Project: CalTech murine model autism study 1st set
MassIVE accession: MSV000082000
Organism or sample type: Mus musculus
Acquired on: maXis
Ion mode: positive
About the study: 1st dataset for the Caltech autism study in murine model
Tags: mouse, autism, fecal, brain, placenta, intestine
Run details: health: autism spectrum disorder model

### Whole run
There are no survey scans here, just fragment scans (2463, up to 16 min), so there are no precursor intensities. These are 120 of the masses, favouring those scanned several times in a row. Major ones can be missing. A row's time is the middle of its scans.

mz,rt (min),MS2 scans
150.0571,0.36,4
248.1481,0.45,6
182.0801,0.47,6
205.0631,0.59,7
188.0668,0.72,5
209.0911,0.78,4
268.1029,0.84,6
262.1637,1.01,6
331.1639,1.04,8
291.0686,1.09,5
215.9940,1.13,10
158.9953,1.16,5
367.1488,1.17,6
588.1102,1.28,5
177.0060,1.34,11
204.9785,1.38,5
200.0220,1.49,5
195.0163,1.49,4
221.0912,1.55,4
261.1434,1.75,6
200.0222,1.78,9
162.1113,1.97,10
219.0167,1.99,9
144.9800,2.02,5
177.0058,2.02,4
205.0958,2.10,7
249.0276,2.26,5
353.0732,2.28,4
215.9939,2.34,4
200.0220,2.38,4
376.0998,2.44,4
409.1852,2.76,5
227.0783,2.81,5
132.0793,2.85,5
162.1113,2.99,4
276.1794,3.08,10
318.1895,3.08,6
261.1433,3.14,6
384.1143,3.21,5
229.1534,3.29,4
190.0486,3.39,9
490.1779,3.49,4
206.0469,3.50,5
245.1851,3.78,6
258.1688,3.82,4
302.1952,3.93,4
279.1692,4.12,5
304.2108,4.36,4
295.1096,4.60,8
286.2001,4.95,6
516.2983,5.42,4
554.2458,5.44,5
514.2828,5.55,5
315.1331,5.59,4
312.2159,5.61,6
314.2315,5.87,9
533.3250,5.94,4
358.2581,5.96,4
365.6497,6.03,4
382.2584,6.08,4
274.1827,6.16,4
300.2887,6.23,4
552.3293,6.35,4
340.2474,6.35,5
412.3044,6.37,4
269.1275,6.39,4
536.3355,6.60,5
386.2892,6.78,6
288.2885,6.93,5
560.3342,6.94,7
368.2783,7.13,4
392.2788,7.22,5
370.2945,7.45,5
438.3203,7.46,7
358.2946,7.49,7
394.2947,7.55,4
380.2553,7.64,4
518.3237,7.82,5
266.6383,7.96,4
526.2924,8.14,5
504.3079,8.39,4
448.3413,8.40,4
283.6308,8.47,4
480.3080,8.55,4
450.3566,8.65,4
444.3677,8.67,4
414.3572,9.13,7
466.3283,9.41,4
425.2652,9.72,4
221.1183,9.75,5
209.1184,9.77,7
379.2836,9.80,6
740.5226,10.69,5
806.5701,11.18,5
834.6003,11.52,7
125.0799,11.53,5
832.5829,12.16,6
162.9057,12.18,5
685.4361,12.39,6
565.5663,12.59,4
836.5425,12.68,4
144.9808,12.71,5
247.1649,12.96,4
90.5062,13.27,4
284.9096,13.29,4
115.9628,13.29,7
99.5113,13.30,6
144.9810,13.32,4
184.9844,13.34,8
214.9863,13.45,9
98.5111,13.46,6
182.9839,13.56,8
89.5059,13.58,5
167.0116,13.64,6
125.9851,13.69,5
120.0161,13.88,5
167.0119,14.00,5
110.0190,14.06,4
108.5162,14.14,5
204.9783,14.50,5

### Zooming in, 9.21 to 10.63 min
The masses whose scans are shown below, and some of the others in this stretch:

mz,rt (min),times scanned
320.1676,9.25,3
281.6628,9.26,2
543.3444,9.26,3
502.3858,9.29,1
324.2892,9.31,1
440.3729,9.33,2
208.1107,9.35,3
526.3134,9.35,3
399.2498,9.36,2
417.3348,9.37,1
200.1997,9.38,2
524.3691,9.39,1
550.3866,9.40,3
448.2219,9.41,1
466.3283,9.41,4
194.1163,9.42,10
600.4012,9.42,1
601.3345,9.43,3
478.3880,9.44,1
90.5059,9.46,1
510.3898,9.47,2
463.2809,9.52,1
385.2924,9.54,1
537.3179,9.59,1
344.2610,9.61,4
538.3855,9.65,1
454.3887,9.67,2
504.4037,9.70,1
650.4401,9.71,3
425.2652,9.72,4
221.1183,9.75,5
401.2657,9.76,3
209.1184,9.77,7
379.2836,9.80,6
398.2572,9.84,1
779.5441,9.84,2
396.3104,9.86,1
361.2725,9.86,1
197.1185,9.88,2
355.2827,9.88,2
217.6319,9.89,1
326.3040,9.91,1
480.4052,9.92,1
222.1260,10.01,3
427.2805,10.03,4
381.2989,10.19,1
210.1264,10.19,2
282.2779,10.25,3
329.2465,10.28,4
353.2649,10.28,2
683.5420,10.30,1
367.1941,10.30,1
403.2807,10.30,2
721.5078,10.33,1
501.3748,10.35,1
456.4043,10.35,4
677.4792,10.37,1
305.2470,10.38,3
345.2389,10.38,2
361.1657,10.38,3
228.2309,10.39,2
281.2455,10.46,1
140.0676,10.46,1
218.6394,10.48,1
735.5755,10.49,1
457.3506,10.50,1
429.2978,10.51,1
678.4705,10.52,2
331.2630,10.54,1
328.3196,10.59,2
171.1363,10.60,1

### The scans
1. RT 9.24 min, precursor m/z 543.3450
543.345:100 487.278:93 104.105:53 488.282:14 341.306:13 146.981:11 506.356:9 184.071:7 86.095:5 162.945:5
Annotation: Neutral losses: C4H8 to 487.278. Low-mass fragments fit 104.105 C5H14NO+, 86.095 C5H12N+. Possible markers: 104.105 (choline). No formula scored well. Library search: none.

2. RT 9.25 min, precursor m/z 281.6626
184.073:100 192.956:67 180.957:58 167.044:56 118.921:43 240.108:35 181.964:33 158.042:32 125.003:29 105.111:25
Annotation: No formula scored well. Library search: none.

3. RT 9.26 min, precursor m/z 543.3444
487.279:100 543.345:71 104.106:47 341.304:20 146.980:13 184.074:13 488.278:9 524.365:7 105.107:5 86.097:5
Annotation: Neutral losses: C4H8 to 487.279. Low-mass fragments fit 104.106 C5H14NO+. Possible markers: 104.106 (choline). No formula scored well. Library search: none.

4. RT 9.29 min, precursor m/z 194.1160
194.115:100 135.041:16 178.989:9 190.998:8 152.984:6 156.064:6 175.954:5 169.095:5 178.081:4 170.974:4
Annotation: The ion is C11H16NO2+. A better scan would help confirm this.

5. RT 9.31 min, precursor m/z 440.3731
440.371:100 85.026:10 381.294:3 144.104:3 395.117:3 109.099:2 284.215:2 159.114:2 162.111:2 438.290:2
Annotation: No formula scored well. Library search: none.

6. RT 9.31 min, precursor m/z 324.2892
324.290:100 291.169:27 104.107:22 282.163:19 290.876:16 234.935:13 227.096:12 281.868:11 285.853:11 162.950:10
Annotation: Ion formula probably C20H38NO2+.

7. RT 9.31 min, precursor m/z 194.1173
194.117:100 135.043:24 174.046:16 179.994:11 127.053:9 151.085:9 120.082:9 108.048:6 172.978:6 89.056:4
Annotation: Ion formula probably C11H16NO2+.

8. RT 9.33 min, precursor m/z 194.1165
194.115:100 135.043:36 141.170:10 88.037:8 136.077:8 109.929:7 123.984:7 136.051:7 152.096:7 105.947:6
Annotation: Ion formula probably C11H16NO2+.

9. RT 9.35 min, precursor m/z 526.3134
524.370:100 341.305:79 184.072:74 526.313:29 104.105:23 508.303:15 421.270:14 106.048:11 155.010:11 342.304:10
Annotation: The ion is C24H49NO9P+. Confidence 1.00. Class: Glycerophospholipids.
Peaks: 104.105 C5H14NO+; 106.048 C3H8NO3+; 155.010 C3H8O5P+; 184.072 C5H15NO4P+; 341.305 C21H41O3+ (loss of C3H8NO6P); 421.270 C21H42O6P+ (loss of C3H7NO3); 508.303 C24H47NO8P+ (loss of H2O); 526.313 C24H49NO9P+ (precursor)

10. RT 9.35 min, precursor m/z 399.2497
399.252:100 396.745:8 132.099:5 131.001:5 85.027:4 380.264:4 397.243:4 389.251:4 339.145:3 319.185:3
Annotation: No formula scored well. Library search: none.

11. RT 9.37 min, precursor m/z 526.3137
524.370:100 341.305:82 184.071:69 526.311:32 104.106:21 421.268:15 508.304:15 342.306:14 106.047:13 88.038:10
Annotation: The ion is C24H49NO9P+. Confidence 1.00.
Peaks: 88.038 C3H6NO2+; 104.106 C5H14NO+; 184.071 C5H15NO4P+; 341.305 C21H41O3+ (loss of C3H8NO6P); 421.268 C21H42O6P+ (loss of C3H7NO3); 526.311 C24H49NO9P+ (precursor)

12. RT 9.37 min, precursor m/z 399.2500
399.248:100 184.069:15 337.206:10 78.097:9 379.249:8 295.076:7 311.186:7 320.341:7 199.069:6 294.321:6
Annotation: Ion formula probably C23H36NaO4+. This ion alone may not settle the call.

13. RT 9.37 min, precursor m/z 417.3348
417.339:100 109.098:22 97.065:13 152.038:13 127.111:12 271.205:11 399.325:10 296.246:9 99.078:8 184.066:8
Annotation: Neutral losses: H2O to 399.325. No formula scored well. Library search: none.

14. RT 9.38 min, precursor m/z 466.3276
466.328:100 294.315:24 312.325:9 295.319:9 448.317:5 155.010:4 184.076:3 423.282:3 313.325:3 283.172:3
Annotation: Likely formula C23H48NO6P ([M+H]+, ion C23H49NO6P+). Confidence 0.90. Class: Glycerophospholipids.
Candidates for C23H48NO6P [M+H]+, with the chance of each: CCCCCCCCC=CCCCCCCCCNCCOP(=O)(O)OCC(O)CO (in silico) 9%; something else 91%
Peaks: 294.315 C20H40N+ (loss of C3H9O6P); 312.325 C20H42NO+ (loss of C3H7O5P); 423.282 C21H44O6P+ (loss of C2H5N); 448.317 C23H47NO5P+ (loss of H2O); 466.328 C23H49NO6P+ (precursor)

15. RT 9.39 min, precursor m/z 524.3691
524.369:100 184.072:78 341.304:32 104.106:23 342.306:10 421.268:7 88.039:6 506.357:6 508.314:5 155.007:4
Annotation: [M+H]+ of LPC 18:0, C26H54NO7P (rule-based lipid annotation). The spectrum gives chain length, not branching or attachment site.
Peaks: 88.039 C3H6NO2+; 104.106 C5H14NO+; 184.072 C5H15NO4P+; 341.304 C21H41O3+ (loss of C5H14NO4P); 421.268 C21H42O6P+ (loss of C5H13NO); 506.357 C26H53NO6P+ (loss of H2O); 524.369 C26H55NO7P+ (precursor)

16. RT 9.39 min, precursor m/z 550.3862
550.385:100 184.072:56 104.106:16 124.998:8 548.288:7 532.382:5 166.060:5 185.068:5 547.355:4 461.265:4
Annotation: [M+H]+ of LPC 20:1, C28H56NO7P (rule-based lipid annotation).
Peaks: 104.106 C5H14NO+; 124.998 C2H6O4P+; 166.060 C5H13NO3P+; 184.072 C5H15NO4P+; 550.385 C28H57NO7P+ (precursor)

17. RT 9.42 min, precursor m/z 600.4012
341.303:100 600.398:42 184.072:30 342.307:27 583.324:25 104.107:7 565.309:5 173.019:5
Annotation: Likely formula C32H58NO7P ([M+H]+, ion C32H59NO7P+). Confidence 0.85. Class: Glycerophospholipids.
Peaks: 104.107 C5H14NO+; 173.019 C3H10O6P+; 184.072 C5H15NO4P+; 341.303 C21H41O3+; 600.398 C32H59NO7P+ (precursor)

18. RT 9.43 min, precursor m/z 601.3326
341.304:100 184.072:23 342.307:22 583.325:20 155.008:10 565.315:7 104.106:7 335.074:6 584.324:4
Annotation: [M+H]+ of LPI 18:0, C27H53O12P. Confidence 0.92.
Peaks: 155.008 C3H8O5P+; 335.074 C9H20O11P+; 341.304 C21H41O3+; 583.325 C27H52O11P+ (loss of H2O)

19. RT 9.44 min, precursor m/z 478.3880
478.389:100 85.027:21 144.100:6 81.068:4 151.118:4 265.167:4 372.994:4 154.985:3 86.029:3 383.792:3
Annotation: [M+H]+ of CAR 22:3, C29H51NO4 (rule-based lipid annotation). Double-bond position and branching are not determined.
Peaks: 81.068 C6H9+; 85.027 C4H5O2+; 144.100 C7H14NO2+; 478.389 C29H52NO4+ (precursor)

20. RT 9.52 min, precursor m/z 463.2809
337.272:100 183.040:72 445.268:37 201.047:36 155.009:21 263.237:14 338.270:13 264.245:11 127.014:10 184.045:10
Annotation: Likely CCCCCC=CCC=CCCCCCCCC(=O)OCC(O)COP(=O)(O)OCC or a close isomer (C23H43O7P, [M+H]+). Confidence 0.72. Class: Glycerophospholipids.
Peaks: 127.014 C2H8O4P+; 155.009 C3H8O5P+; 183.040 C5H12O5P+; 263.237 C18H31O+; 337.272 C21H37O3+ (loss of C2H7O4P); 445.268 C23H42O6P+ (loss of H2O)

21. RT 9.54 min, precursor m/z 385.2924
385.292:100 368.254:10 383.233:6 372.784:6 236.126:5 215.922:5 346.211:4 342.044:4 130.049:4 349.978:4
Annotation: Low-mass fragments fit 130.049 C5H8NO3+. No formula scored well. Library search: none.

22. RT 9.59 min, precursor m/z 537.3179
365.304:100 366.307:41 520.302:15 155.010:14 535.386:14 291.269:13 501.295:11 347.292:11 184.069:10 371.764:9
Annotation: Probably LPG 20:2, C26H49O9P, as [M+H]+. Confidence 0.75.
Peaks: 347.292 C23H39O2+; 365.304 C23H41O3+ (loss of C3H9O6P); 501.295 C26H46O7P+ (loss of 2 H2O)

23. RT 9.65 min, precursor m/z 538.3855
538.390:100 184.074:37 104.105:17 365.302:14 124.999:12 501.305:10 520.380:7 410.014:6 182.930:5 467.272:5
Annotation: Level 3: LPC 19:0 | C27H56NO7P | [M+H]+.
Peaks: 104.105 C5H14NO+; 124.999 C2H6O4P+

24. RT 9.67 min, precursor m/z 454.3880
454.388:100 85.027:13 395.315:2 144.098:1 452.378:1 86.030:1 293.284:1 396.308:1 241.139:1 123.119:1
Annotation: The ion is C27H52NO4+. Confidence 1.00. Class: Fatty Acyls.
Peaks: 85.027 C4H5O2+; 241.139 C13H21O4+; 293.284 C20H37O+ (loss of C7H15NO3); 395.315 C24H43O4+ (loss of C3H9N); 396.308 C23H42NO4+ (loss of C4H10); 454.388 C27H52NO4+ (precursor)

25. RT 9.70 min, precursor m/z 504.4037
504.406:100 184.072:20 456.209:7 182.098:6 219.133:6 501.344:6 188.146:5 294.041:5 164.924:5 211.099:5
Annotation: No formula scored well. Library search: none.

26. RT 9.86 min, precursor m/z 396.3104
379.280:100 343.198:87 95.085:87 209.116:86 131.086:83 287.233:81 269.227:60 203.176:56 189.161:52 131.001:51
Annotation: Ion formula probably C23H42NO4+.

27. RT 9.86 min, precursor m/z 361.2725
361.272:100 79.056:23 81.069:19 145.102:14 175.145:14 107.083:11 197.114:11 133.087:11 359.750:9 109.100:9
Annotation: Ion formula probably C23H37O3+.

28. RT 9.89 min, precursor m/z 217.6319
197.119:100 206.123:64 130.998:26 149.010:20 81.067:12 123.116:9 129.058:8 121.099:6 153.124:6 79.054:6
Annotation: No formula scored well. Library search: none.

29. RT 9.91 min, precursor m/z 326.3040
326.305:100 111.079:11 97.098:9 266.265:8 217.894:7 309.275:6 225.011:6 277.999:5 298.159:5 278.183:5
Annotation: The ion is C20H40NO2+.

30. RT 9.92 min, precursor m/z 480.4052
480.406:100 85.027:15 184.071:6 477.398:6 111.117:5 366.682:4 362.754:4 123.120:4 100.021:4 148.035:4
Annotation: Low-mass fragments fit 111.117 C8H15+. No formula scored well. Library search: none.

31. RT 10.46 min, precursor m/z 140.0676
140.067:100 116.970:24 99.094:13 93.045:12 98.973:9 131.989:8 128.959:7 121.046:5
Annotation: Ion formula probably C5H11NNaO2+. This ion alone may not settle the call.

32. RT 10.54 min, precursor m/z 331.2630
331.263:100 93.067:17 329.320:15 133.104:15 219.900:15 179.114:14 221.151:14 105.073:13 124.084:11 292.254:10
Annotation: The ion is C22H35O2+. A better scan would help confirm this.

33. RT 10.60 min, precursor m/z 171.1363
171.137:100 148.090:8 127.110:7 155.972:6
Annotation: The ion is C10H19O2+. A better scan would help confirm this.

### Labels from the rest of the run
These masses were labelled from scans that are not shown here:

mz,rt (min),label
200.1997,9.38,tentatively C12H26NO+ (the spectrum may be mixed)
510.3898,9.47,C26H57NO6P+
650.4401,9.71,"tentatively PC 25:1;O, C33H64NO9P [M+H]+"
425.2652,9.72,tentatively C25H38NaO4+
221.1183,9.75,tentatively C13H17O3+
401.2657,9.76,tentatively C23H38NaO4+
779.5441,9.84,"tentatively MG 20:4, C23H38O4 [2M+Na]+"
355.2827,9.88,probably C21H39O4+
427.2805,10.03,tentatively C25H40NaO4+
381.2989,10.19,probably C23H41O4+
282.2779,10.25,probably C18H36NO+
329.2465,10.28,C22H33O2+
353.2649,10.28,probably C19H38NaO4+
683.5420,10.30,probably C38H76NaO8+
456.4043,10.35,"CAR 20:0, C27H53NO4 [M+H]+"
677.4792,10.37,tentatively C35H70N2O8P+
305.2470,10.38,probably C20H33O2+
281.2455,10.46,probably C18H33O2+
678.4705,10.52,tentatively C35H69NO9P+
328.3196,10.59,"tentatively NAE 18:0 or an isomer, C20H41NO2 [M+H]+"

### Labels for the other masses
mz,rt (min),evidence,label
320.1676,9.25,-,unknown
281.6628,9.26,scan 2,unknown
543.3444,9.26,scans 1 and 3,unknown
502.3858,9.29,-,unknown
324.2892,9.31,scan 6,tentatively C20H38NO2+
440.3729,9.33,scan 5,unknown
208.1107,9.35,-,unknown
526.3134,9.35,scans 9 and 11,C24H49NO9P+
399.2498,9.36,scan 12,tentatively C23H36NaO4+
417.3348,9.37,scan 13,unknown
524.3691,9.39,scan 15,"LPC 18:0, C26H54NO7P [M+H]+"
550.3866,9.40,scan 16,"LPC 20:1, C28H56NO7P [M+H]+"
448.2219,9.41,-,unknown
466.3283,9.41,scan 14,probably C23H48NO6P [M+H]+
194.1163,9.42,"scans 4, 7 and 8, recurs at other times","probably C11H16NO2+ (perhaps background, or a peak's tail)"
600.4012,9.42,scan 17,probably C32H58NO7P [M+H]+
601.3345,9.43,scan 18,"LPI 18:0, C27H53O12P [M+H]+"
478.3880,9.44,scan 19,"CAR 22:3, C29H51NO4 [M+H]+"
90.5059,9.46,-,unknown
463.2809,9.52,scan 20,"likely CCCCCC=CCC=CCCCCCCCC(=O)OCC(O)COP(=O)(O)OCC or an isomer, C23H43O7P [M+H]+"
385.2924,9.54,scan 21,unknown
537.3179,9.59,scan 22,"likely LPG 20:2, C26H49O9P [M+H]+"
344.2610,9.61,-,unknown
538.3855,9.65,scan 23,"LPC 19:0, C27H56NO7P [M+H]+"
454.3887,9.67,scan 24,C27H52NO4+
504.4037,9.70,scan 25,unknown
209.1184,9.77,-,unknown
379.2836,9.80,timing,probably [M+H]+ of the molecule that gives 779.5441 (tentatively MG 20:4)
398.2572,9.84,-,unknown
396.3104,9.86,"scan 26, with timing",probably [M+NH4]+ of the molecule that gives 779.5441 (tentatively MG 20:4)
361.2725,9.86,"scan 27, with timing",probably [M+H-H2O]+ of the molecule that gives 779.5441 (tentatively MG 20:4)
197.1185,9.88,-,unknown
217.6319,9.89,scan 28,unknown
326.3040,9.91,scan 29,probably C20H40NO2+
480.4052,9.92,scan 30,unknown
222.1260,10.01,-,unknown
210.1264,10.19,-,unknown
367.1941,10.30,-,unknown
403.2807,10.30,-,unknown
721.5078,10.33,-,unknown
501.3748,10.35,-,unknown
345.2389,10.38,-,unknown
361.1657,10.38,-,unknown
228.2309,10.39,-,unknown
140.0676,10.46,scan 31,tentatively C5H11NNaO2+
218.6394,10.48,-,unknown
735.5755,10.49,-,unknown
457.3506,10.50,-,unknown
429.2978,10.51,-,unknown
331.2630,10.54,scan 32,probably C22H35O2+
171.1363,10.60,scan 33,probably C10H19O2+

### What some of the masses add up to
- At 9.84 min, 4 masses probably come from one molecule, tentatively MG 20:4 (C23H38O4): 779.5441 [2M+Na]+, 379.2836 [M+H]+, 396.3104 [M+NH4]+ and 361.2725 [M+H-H2O]+.